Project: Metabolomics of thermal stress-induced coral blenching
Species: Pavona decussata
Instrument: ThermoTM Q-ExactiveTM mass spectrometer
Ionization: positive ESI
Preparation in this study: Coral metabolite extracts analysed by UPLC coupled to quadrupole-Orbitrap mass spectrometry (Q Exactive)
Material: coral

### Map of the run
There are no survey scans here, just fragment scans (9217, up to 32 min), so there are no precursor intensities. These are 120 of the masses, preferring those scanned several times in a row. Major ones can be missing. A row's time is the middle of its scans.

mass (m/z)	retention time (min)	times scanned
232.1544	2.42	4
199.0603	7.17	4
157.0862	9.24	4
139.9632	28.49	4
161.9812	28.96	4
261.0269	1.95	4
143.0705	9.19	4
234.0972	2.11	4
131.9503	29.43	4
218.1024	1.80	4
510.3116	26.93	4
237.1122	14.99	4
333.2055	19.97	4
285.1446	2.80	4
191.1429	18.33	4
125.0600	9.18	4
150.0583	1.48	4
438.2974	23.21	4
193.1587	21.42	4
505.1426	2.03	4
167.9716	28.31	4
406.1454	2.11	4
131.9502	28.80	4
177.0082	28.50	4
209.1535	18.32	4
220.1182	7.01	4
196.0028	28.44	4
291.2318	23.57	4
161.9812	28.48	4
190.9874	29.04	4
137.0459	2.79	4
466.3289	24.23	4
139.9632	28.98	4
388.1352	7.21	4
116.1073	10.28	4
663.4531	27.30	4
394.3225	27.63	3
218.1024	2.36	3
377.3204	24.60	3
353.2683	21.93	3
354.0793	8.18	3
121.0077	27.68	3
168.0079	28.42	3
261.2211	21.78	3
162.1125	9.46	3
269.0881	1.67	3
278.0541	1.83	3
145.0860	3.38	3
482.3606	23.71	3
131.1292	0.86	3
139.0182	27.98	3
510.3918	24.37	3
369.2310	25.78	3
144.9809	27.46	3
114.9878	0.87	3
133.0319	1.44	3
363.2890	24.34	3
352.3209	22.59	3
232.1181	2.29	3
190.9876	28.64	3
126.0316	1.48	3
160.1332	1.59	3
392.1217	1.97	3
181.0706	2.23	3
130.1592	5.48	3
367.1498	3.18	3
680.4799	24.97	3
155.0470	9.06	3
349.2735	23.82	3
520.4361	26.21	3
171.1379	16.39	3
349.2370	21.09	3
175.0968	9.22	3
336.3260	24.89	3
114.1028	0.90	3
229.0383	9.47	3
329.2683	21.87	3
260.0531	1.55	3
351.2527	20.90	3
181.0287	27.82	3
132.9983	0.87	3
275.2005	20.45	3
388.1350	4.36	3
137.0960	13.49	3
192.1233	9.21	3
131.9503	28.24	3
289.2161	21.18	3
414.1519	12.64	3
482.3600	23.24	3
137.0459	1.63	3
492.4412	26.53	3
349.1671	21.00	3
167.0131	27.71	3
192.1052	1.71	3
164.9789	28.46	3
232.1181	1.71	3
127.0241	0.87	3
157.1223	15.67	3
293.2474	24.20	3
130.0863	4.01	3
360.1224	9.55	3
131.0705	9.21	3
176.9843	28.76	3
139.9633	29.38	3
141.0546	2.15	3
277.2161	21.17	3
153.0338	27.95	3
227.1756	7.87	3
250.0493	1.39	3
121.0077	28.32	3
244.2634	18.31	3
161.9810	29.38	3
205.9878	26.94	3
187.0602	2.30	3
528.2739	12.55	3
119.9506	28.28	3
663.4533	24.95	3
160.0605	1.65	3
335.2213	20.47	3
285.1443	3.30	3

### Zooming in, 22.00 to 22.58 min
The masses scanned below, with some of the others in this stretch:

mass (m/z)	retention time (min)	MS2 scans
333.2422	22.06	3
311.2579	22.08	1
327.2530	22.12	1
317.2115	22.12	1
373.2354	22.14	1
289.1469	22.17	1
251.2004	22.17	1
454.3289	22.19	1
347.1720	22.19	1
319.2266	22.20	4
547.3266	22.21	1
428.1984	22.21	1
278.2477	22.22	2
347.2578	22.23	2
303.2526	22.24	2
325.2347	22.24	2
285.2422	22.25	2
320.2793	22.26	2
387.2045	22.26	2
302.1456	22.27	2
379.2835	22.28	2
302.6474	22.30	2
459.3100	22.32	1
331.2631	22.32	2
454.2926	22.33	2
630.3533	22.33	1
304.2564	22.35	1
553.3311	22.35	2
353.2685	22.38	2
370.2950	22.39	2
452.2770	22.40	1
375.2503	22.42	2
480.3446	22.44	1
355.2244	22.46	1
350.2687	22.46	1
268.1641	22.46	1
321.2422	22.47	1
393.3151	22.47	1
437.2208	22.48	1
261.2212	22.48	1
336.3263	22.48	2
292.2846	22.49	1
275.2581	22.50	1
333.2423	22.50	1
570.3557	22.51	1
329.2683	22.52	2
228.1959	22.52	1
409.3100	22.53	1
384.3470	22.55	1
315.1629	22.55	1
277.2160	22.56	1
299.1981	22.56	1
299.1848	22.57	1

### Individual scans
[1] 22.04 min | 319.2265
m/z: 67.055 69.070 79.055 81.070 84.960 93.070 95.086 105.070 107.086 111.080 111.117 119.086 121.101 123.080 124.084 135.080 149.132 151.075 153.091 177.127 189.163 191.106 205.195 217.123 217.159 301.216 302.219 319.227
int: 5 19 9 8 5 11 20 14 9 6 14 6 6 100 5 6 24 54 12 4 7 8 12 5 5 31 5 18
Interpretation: Composition C20H31O3+; not identified further.
Assigned peaks:
319.227 = C20H31O3+ (precursor)
301.216 = C20H29O2+ loss of H2O
217.159 = C15H21O+
217.123 = C14H17O2+
205.195 = C15H25+
191.106 = C12H15O2+
189.163 = C14H21+
177.127 = C12H17O+
153.091 = C9H13O2+
151.075 = C9H11O2+
149.132 = C11H17+
135.080 = C9H11O+
123.080 = C8H11O+
121.101 = C9H13+
119.086 = C9H11+
111.117 = C8H15+
111.080 = C7H11O+
107.086 = C8H11+
105.070 = C8H9+
95.086 = C7H11+
93.070 = C7H9+
81.070 = C6H9+
79.055 = C6H7+
69.070 = C5H9+
67.055 = C5H7+

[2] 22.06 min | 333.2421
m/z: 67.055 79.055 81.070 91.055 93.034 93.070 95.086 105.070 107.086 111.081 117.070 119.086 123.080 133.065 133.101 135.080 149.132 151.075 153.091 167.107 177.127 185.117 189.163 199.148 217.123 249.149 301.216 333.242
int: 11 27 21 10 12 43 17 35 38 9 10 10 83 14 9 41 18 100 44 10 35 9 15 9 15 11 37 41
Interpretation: Composition C21H33O3+; not identified further.
Assigned peaks:
333.242 = C21H33O3+ (precursor)
249.149 = C15H21O3+ loss of C6H12
217.123 = C14H17O2+
199.148 = C15H19+
189.163 = C14H21+
185.117 = C10H17O3+
177.127 = C12H17O+
167.107 = C10H15O2+
153.091 = C9H13O2+
151.075 = C9H11O2+
149.132 = C11H17+
135.080 = C9H11O+
133.101 = C10H13+
133.065 = C9H9O+
123.080 = C8H11O+
119.086 = C9H11+
117.070 = C9H9+
111.081 = C7H11O+
107.086 = C8H11+
105.070 = C8H9+
95.086 = C7H11+
93.070 = C7H9+
93.034 = C6H5O+
91.055 = C7H7+
81.070 = C6H9+
79.055 = C6H7+
67.055 = C5H7+

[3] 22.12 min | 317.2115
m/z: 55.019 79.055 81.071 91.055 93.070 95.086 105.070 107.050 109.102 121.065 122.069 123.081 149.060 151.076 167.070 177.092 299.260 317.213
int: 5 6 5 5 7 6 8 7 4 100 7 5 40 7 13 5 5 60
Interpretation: Composition C20H29O3+; not identified further.
Assigned peaks:
317.213 = C20H29O3+ (precursor)
177.092 = C11H13O2+
167.070 = C9H11O3+
151.076 = C9H11O2+
149.060 = C9H9O2+
123.081 = C8H11O+
121.065 = C8H9O+
109.102 = C8H13+
107.050 = C7H7O+
105.070 = C8H9+
95.086 = C7H11+
93.070 = C7H9+
91.055 = C7H7+
81.071 = C6H9+
79.055 = C6H7+
55.019 = C3H3O+

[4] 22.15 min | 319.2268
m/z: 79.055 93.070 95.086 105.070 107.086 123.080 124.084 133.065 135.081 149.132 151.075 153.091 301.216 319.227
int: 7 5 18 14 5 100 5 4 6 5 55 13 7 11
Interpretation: Composition C20H31O3+; not identified further.
Assigned peaks:
319.227 = C20H31O3+ (precursor)
301.216 = C20H29O2+ loss of H2O
153.091 = C9H13O2+
151.075 = C9H11O2+
149.132 = C11H17+
135.081 = C9H11O+
133.065 = C9H9O+
123.080 = C8H11O+
107.086 = C8H11+
105.070 = C8H9+
95.086 = C7H11+
93.070 = C7H9+
79.055 = C6H7+

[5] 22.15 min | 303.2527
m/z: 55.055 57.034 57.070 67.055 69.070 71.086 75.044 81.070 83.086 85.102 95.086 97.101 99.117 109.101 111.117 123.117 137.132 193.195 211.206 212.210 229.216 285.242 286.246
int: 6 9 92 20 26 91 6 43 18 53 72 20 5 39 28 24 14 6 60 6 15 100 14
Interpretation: MG 14:0, C17H34O4, [M+H]+ (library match).
Assigned peaks:
285.242 = C17H33O3+ loss of H2O
229.216 = C14H29O2+ loss of C3H6O2
211.206 = C14H27O+ loss of C3H8O3
193.195 = C14H25+
137.132 = C10H17+
123.117 = C9H15+
111.117 = C8H15+
109.101 = C8H13+
99.117 = C7H15+
97.101 = C7H13+
95.086 = C7H11+
85.102 = C6H13+
83.086 = C6H11+
81.070 = C6H9+
75.044 = C3H7O2+
71.086 = C5H11+
69.070 = C5H9+
67.055 = C5H7+
57.070 = C4H9+
57.034 = C3H5O+
55.055 = C4H7+

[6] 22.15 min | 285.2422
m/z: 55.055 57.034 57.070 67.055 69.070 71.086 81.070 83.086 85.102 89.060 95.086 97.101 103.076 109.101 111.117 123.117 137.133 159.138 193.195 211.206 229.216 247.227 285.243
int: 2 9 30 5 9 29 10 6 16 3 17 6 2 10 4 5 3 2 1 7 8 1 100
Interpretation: Appears at about the same time as scan 5, and the two masses fit one molecule, C17H34O4, as [M+H]+ there and [M+H-H2O]+ here. So this ion is probably C17H33O3+.
Assigned peaks:
285.243 = C17H33O3+ (precursor)
247.227 = C14H31O3+ loss of C3H2
229.216 = C14H29O2+ loss of C3H4O
211.206 = C14H27O+ loss of C3H6O2
193.195 = C14H25+ loss of C3H8O3
159.138 = C9H19O2+
137.133 = C10H17+
123.117 = C9H15+
111.117 = C8H15+
109.101 = C8H13+
103.076 = C5H11O2+
97.101 = C7H13+
95.086 = C7H11+
85.102 = C6H13+
83.086 = C6H11+
81.070 = C6H9+
71.086 = C5H11+
69.070 = C5H9+
67.055 = C5H7+
57.070 = C4H9+
57.034 = C3H5O+
55.055 = C4H7+

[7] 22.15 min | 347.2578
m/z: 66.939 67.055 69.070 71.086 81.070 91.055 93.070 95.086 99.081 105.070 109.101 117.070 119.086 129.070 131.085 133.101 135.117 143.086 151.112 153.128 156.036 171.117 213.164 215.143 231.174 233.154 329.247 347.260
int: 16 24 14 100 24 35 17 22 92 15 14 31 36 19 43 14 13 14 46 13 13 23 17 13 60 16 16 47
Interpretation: Composition C22H35O3+; not identified further.
Assigned peaks:
347.260 = C22H35O3+ (precursor)
329.247 = C22H33O2+ loss of H2O
233.154 = C15H21O2+
231.174 = C16H23O+
215.143 = C15H19O+
213.164 = C16H21+
171.117 = C13H15+
153.128 = C10H17O+
151.112 = C10H15O+
143.086 = C11H11+
135.117 = C10H15+
133.101 = C10H13+
131.085 = C10H11+
129.070 = C10H9+
119.086 = C9H11+
117.070 = C9H9+
109.101 = C8H13+
105.070 = C8H9+
99.081 = C6H11O+
95.086 = C7H11+
93.070 = C7H9+
91.055 = C7H7+
81.070 = C6H9+
71.086 = C5H11+
69.070 = C5H9+
67.055 = C5H7+

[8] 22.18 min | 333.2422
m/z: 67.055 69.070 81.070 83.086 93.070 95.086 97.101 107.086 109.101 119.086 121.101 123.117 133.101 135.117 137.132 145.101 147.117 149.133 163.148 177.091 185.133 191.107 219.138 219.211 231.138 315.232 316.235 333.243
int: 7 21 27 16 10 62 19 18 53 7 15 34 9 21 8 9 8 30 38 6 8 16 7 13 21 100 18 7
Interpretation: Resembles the [M+H-H2O]+ spectrum of FA 20:3 (m/z 289.2526); the precursor differs by +CO2. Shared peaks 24, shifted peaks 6. Ion formula C21H33O3+. The formula is firmer than the structure.
Assigned peaks:
333.243 = C21H33O3+ (precursor)
315.232 = C21H31O2+ loss of H2O
231.138 = C15H19O2+
219.138 = C14H19O2+
191.107 = C12H15O2+
177.091 = C11H13O2+
163.148 = C12H19+
149.133 = C11H17+
147.117 = C11H15+
145.101 = C11H13+
137.132 = C10H17+
135.117 = C10H15+
133.101 = C10H13+
123.117 = C9H15+
121.101 = C9H13+
119.086 = C9H11+
109.101 = C8H13+
107.086 = C8H11+
97.101 = C7H13+
95.086 = C7H11+
93.070 = C7H9+
83.086 = C6H11+
81.070 = C6H9+
69.070 = C5H9+
67.055 = C5H7+

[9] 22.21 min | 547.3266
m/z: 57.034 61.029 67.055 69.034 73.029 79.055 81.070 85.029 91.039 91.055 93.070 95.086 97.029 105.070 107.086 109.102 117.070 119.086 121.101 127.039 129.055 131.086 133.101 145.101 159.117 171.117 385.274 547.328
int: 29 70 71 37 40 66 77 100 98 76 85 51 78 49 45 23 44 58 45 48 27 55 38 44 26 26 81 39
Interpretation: Ion formula probably C31H47O8+.
Assigned peaks:
547.328 = C31H47O8+ (precursor)
385.274 = C25H37O3+
171.117 = C13H15+
159.117 = C12H15+
145.101 = C11H13+
133.101 = C10H13+
131.086 = C10H11+
129.055 = C6H9O3+
127.039 = C6H7O3+
121.101 = C9H13+
119.086 = C9H11+
117.070 = C9H9+
109.102 = C8H13+
107.086 = C8H11+
105.070 = C8H9+
97.029 = C5H5O2+
95.086 = C7H11+
93.070 = C7H9+
91.055 = C7H7+
91.039 = C3H7O3+
85.029 = C4H5O2+
81.070 = C6H9+
79.055 = C6H7+
73.029 = C3H5O2+
69.034 = C4H5O+
67.055 = C5H7+
61.029 = C2H5O2+
57.034 = C3H5O+

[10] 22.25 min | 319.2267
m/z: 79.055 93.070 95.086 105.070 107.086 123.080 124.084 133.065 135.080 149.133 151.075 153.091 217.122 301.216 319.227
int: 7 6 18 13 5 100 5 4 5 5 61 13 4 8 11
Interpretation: Composition C20H31O3+; not identified further.
Assigned peaks:
319.227 = C20H31O3+ (precursor)
301.216 = C20H29O2+ loss of H2O
217.122 = C14H17O2+
153.091 = C9H13O2+
151.075 = C9H11O2+
149.133 = C11H17+
135.080 = C9H11O+
133.065 = C9H9O+
123.080 = C8H11O+
107.086 = C8H11+
105.070 = C8H9+
95.086 = C7H11+
93.070 = C7H9+
79.055 = C6H7+

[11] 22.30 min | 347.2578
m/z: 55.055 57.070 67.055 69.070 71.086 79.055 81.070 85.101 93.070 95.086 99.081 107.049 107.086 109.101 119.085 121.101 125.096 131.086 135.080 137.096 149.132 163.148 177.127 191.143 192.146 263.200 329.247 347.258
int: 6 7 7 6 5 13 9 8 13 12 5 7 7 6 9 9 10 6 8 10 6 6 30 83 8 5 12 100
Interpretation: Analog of FA 18:4; mass difference +70.0419, +C4H6O. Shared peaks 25, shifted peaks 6. Ion C22H35O3+, neutral C22H34O3. Treat the relationship as a lead only.
Assigned peaks:
347.258 = C22H35O3+ (precursor)
329.247 = C22H33O2+ loss of H2O
191.143 = C13H19O+
177.127 = C12H17O+
163.148 = C12H19+
149.132 = C11H17+
137.096 = C9H13O+
131.086 = C10H11+
125.096 = C8H13O+
121.101 = C9H13+
119.085 = C9H11+
109.101 = C8H13+
107.086 = C8H11+
99.081 = C6H11O+
95.086 = C7H11+
93.070 = C7H9+
81.070 = C6H9+
79.055 = C6H7+
71.086 = C5H11+
69.070 = C5H9+
67.055 = C5H7+
57.070 = C4H9+
55.055 = C4H7+

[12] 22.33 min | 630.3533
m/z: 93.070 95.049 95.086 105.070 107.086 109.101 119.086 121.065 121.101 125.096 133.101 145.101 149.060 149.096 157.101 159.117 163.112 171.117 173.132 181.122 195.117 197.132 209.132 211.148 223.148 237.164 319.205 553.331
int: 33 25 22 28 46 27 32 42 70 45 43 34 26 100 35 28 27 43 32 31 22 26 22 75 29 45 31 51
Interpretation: Fragments with one fitting formula: 173.132 C13H17+, 171.117 C13H15+, 159.117 C12H15+, 157.101 C12H13+, 145.101 C11H13+, 133.101 C10H13+, 125.096 C8H13O+, 121.101 C9H13+, 121.065 C8H9O+, 119.086 C9H11+, 109.101 C8H13+, 107.086 C8H11+, 105.070 C8H9+, 95.086 C7H11+, 95.049 C6H7O+, 93.070 C7H9+. Ranked ion formulas (unconfirmed): C37H48N3O6+, score 0.13. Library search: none.

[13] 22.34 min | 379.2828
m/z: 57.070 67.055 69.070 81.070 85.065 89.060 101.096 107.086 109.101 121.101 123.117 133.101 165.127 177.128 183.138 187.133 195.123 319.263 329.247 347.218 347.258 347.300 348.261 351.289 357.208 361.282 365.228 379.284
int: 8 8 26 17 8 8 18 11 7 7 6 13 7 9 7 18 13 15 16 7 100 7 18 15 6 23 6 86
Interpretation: Composition C23H39O4+; not identified further.
Assigned peaks:
379.284 = C23H39O4+ (precursor)
351.289 = C22H39O3+ loss of CO
347.258 = C22H35O3+ loss of CH4O
329.247 = C22H33O2+
319.263 = C21H35O2+ loss of C2H4O2
187.133 = C10H19O3+
183.138 = C11H19O2+
177.128 = C12H17O+
133.101 = C10H13+
123.117 = C9H15+
121.101 = C9H13+
109.101 = C8H13+
107.086 = C8H11+
101.096 = C6H13O+
85.065 = C5H9O+
81.070 = C6H9+
69.070 = C5H9+
67.055 = C5H7+
57.070 = C4H9+

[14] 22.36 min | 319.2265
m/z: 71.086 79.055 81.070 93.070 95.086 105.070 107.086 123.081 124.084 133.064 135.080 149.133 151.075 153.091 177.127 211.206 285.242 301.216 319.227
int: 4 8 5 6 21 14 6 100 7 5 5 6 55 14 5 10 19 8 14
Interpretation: Composition C20H31O3+; not identified further.
Assigned peaks:
319.227 = C20H31O3+ (precursor)
301.216 = C20H29O2+ loss of H2O
211.206 = C14H27O+
177.127 = C12H17O+
153.091 = C9H13O2+
151.075 = C9H11O2+
149.133 = C11H17+
135.080 = C9H11O+
133.064 = C9H9O+
123.081 = C8H11O+
107.086 = C8H11+
105.070 = C8H9+
95.086 = C7H11+
93.070 = C7H9+
81.070 = C6H9+
79.055 = C6H7+
71.086 = C5H11+

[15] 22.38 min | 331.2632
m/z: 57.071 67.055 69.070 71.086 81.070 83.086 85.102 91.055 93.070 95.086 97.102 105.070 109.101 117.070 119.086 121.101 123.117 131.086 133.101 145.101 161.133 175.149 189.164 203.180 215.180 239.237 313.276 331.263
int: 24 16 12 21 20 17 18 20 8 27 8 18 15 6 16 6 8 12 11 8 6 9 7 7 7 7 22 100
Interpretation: Composition C22H35O2+; not identified further.
Assigned peaks:
331.263 = C22H35O2+ (precursor)
239.237 = C16H31O+ loss of C6H4O
215.180 = C16H23+
203.180 = C15H23+
189.164 = C14H21+
175.149 = C13H19+
161.133 = C12H17+
145.101 = C11H13+
133.101 = C10H13+
131.086 = C10H11+
123.117 = C9H15+
121.101 = C9H13+
119.086 = C9H11+
117.070 = C9H9+
109.101 = C8H13+
105.070 = C8H9+
97.102 = C7H13+
95.086 = C7H11+
93.070 = C7H9+
91.055 = C7H7+
85.102 = C6H13+
83.086 = C6H11+
81.070 = C6H9+
71.086 = C5H11+
69.070 = C5H9+
67.055 = C5H7+
57.071 = C4H9+

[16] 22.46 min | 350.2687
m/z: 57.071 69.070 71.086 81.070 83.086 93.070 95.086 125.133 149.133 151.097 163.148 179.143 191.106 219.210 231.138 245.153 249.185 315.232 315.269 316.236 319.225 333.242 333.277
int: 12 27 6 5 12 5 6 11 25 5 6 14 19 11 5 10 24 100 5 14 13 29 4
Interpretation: Ion C21H36NO3+, likely [M+NH4]+ of C21H32O3; structure open.
Assigned peaks:
315.232 = C21H31O2+ loss of H2O + NH3
249.185 = C16H25O2+
219.210 = C16H27+
191.106 = C12H15O2+
179.143 = C12H19O+
163.148 = C12H19+
149.133 = C11H17+
125.133 = C9H17+
95.086 = C7H11+
93.070 = C7H9+
83.086 = C6H11+
81.070 = C6H9+
71.086 = C5H11+
69.070 = C5H9+
57.071 = C4H9+
Ranked candidates for C21H32O3 [M+NH4]+:
Demethylincisterol A3, CC(C)C(C)C=CC(C)C1CCC2C3=CC(=O)OC3(O)CCC21C (0.19)
Camphosterol A, CC(C=CC(C)C1CCC2C3=CC(=O)OC3CCC21C)C(C)CO (0.15)
Fusariumin C, CCC(C)C(C)C=CC(C)C1CCC2=C(C(=O)O)C(=O)CCC21C (0.07)
other (0.59)

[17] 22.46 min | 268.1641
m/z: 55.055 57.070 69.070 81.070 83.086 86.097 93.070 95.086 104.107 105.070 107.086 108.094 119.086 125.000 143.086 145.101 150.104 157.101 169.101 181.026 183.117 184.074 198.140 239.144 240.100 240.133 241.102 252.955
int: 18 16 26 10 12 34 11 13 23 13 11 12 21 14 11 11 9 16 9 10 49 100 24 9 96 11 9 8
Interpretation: Precursor loses C2H4 to 240.133. Fragments with one fitting formula: 119.086 C9H11+, 107.086 C8H11+, 105.070 C8H9+, 104.107 C5H14NO+, 95.086 C7H11+, 93.070 C7H9+, 86.097 C5H12N+, 83.086 C6H11+, 81.070 C6H9+, 69.070 C5H9+, 57.070 C4H9+, 55.055 C4H7+. Often a marker: 104.107 (choline); isomers are possible. No confident formula. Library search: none.

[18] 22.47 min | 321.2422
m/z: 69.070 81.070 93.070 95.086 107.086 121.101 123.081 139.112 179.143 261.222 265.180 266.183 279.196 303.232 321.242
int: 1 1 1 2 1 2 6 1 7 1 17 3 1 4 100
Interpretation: Composition C20H33O3+; not identified further.
Assigned peaks:
321.242 = C20H33O3+ (precursor)
303.232 = C20H31O2+ loss of H2O
279.196 = C17H27O3+ loss of C3H6
265.180 = C16H25O3+ loss of C4H8
261.222 = C18H29O+ loss of C2H4O2
179.143 = C12H19O+
139.112 = C9H15O+
123.081 = C8H11O+
121.101 = C9H13+
107.086 = C8H11+
95.086 = C7H11+
93.070 = C7H9+
81.070 = C6H9+
69.070 = C5H9+

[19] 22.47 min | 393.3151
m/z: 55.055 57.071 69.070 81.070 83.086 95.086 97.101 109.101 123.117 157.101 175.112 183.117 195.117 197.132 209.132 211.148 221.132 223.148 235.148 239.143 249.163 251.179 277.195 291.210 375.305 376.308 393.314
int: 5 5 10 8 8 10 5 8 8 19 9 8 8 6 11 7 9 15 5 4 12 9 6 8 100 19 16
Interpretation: Ion formula probably C28H41O+.
Assigned peaks:
393.314 = C28H41O+ (precursor)
375.305 = C28H39+ loss of H2O
291.210 = C22H27+
277.195 = C21H25+
251.179 = C19H23+
249.163 = C19H21+
239.143 = C17H19O+
235.148 = C18H19+
223.148 = C17H19+
221.132 = C17H17+
211.148 = C16H19+
209.132 = C16H17+
197.132 = C15H17+
195.117 = C15H15+
183.117 = C14H15+
175.112 = C12H15O+
157.101 = C12H13+
123.117 = C9H15+
109.101 = C8H13+
97.101 = C7H13+
95.086 = C7H11+
83.086 = C6H11+
81.070 = C6H9+
69.070 = C5H9+
57.071 = C4H9+
55.055 = C4H7+

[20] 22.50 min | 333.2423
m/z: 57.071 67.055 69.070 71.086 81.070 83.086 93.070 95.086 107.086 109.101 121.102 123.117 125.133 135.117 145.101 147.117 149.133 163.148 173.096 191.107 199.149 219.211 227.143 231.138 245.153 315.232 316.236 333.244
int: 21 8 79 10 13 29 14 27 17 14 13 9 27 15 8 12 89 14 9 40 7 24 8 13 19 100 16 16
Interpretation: Composition C21H33O3+; not identified further.
Assigned peaks:
333.244 = C21H33O3+ (precursor)
315.232 = C21H31O2+ loss of H2O
245.153 = C16H21O2+ loss of C5H12O
231.138 = C15H19O2+
219.211 = C16H27+
199.149 = C15H19+
191.107 = C12H15O2+
173.096 = C12H13O+
163.148 = C12H19+
149.133 = C11H17+
147.117 = C11H15+
145.101 = C11H13+
135.117 = C10H15+
125.133 = C9H17+
123.117 = C9H15+
121.102 = C9H13+
109.101 = C8H13+
107.086 = C8H11+
95.086 = C7H11+
93.070 = C7H9+
83.086 = C6H11+
81.070 = C6H9+
71.086 = C5H11+
69.070 = C5H9+
67.055 = C5H7+
57.071 = C4H9+

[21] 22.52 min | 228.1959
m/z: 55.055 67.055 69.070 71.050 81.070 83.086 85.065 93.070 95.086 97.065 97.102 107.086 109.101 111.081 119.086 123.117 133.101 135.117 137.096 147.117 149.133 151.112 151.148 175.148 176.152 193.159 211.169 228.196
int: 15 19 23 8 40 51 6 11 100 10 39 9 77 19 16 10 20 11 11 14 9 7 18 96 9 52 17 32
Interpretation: Composition C13H26NO2+; not identified further.
Assigned peaks:
228.196 = C13H26NO2+ (precursor)
211.169 = C13H23O2+ loss of NH3
193.159 = C13H21O+ loss of H2O + NH3
175.148 = C13H19+ loss of 2 H2O + NH3
151.148 = C11H19+ loss of C2H7NO2
151.112 = C10H15O+
149.133 = C11H17+
147.117 = C11H15+
135.117 = C10H15+
133.101 = C10H13+
123.117 = C9H15+
119.086 = C9H11+
111.081 = C7H11O+
109.101 = C8H13+
107.086 = C8H11+
97.102 = C7H13+
97.065 = C6H9O+
95.086 = C7H11+
93.070 = C7H9+
85.065 = C5H9O+
83.086 = C6H11+
81.070 = C6H9+
71.050 = C4H7O+
69.070 = C5H9+
67.055 = C5H7+
55.055 = C4H7+

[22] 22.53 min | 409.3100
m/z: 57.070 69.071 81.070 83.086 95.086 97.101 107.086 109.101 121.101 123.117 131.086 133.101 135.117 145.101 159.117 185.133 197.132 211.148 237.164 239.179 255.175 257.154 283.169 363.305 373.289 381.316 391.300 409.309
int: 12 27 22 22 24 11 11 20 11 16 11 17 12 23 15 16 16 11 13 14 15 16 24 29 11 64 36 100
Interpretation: Composition C28H41O2+; not identified further.
Assigned peaks:
409.309 = C28H41O2+ (precursor)
391.300 = C28H39O+ loss of H2O
381.316 = C27H41O+ loss of CO
373.289 = C28H37+ loss of 2 H2O
363.305 = C27H39+ loss of CH2O2
283.169 = C19H23O2+
257.154 = C17H21O2+
255.175 = C18H23O+
239.179 = C18H23+
237.164 = C18H21+
211.148 = C16H19+
197.132 = C15H17+
185.133 = C14H17+
159.117 = C12H15+
145.101 = C11H13+
135.117 = C10H15+
133.101 = C10H13+
131.086 = C10H11+
123.117 = C9H15+
121.101 = C9H13+
109.101 = C8H13+
107.086 = C8H11+
97.101 = C7H13+
95.086 = C7H11+
83.086 = C6H11+
81.070 = C6H9+
69.071 = C5H9+
57.070 = C4H9+

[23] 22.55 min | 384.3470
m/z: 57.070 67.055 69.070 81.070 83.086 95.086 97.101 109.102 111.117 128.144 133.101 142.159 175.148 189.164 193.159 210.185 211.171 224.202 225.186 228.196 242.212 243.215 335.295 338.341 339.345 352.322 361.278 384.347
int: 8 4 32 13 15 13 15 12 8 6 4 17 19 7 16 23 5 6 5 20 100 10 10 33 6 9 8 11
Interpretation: Ion C23H46NO3+, likely [M+H]+ of C23H45NO3; structure open.
Assigned peaks:
384.347 = C23H46NO3+ (precursor)
352.322 = C22H42NO2+ loss of CH4O
338.341 = C22H44NO+ loss of CH2O2
335.295 = C22H39O2+
242.212 = C14H28NO2+
228.196 = C13H26NO2+
225.186 = C14H25O2+
210.185 = C13H24NO+
193.159 = C13H21O+
189.164 = C14H21+
175.148 = C13H19+
142.159 = C9H20N+
133.101 = C10H13+
128.144 = C8H18N+
111.117 = C8H15+
109.102 = C8H13+
97.101 = C7H13+
95.086 = C7H11+
83.086 = C6H11+
81.070 = C6H9+
69.070 = C5H9+
67.055 = C5H7+
57.070 = C4H9+

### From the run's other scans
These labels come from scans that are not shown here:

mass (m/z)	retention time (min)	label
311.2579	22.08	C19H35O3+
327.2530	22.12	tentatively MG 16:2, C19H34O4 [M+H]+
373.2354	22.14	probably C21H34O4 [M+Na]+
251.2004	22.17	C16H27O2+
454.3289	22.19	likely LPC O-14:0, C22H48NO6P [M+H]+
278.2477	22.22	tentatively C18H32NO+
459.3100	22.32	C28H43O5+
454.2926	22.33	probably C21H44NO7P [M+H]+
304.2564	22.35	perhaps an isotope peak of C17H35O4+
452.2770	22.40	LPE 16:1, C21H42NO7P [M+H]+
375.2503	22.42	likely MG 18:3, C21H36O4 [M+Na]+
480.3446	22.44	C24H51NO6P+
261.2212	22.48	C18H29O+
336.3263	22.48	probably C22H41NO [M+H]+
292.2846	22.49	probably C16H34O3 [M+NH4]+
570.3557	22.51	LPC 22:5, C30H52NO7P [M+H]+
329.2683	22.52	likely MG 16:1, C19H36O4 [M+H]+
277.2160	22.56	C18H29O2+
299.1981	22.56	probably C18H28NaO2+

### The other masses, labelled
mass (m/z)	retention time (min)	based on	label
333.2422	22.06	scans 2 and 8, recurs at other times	C21H33O3+ (perhaps background, or a peak's tail)
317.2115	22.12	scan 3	C20H29O3+
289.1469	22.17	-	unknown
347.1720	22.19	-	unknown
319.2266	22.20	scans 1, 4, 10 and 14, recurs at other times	C20H31O3+ (perhaps background, or a peak's tail)
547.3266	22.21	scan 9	tentatively C31H47O8+
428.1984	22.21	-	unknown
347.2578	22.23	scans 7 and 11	C22H35O3+
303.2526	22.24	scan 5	putatively MG 14:0, C17H34O4 [M+H]+
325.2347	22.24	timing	probably [M+Na]+ of the molecule that gives 303.2526 (putatively MG 14:0)
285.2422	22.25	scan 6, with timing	probably [M+H-H2O]+ of the molecule that gives 303.2526 (putatively MG 14:0)
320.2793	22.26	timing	probably [M+NH4]+ of the molecule that gives 303.2526 (putatively MG 14:0)
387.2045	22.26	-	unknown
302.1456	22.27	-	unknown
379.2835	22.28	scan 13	C23H39O4+
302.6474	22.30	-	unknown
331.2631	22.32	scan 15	C22H35O2+
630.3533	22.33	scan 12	unknown
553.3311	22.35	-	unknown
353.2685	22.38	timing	probably [M+H]+ of the molecule that gives 375.2503 (likely MG 18:3)
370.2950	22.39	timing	probably [M+NH4]+ of the molecule that gives 375.2503 (likely MG 18:3)
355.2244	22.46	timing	probably [M+Na]+ of the molecule that gives 350.2687 (C21H32O3)
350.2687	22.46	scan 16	probably C21H32O3 [M+NH4]+
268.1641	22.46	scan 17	unknown
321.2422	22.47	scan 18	C20H33O3+
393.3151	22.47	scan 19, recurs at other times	tentatively C28H41O+ (perhaps background, or a peak's tail)
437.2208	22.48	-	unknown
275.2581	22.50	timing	probably [M+H]+ of the molecule that gives 292.2846 (C16H34O3)
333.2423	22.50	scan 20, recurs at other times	C21H33O3+ (perhaps background, or a peak's tail)
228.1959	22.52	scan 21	C13H26NO2+
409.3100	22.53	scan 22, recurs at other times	C28H41O2+ (perhaps background, or a peak's tail)
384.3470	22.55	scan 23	probably C23H45NO3 [M+H]+
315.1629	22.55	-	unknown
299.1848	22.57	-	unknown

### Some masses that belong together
- At 22.24 min, 4 masses probably come from one molecule, putatively MG 14:0 (C17H34O4): 303.2526 [M+H]+, 325.2347 [M+Na]+, 320.2793 [M+NH4]+ and 285.2422 [M+H-H2O]+.
- At 22.42 min, 3 masses probably come from one molecule, likely MG 18:3 (C21H36O4): 375.2503 [M+Na]+, 353.2685 [M+H]+ and 370.2950 [M+NH4]+.
- At 22.46 min, 2 masses probably come from one molecule, C21H32O3: 350.2687 [M+NH4]+ and 355.2244 [M+Na]+.
- At 22.49 min, 2 masses probably come from one molecule, C16H34O3: 292.2846 [M+NH4]+ and 275.2581 [M+H]+.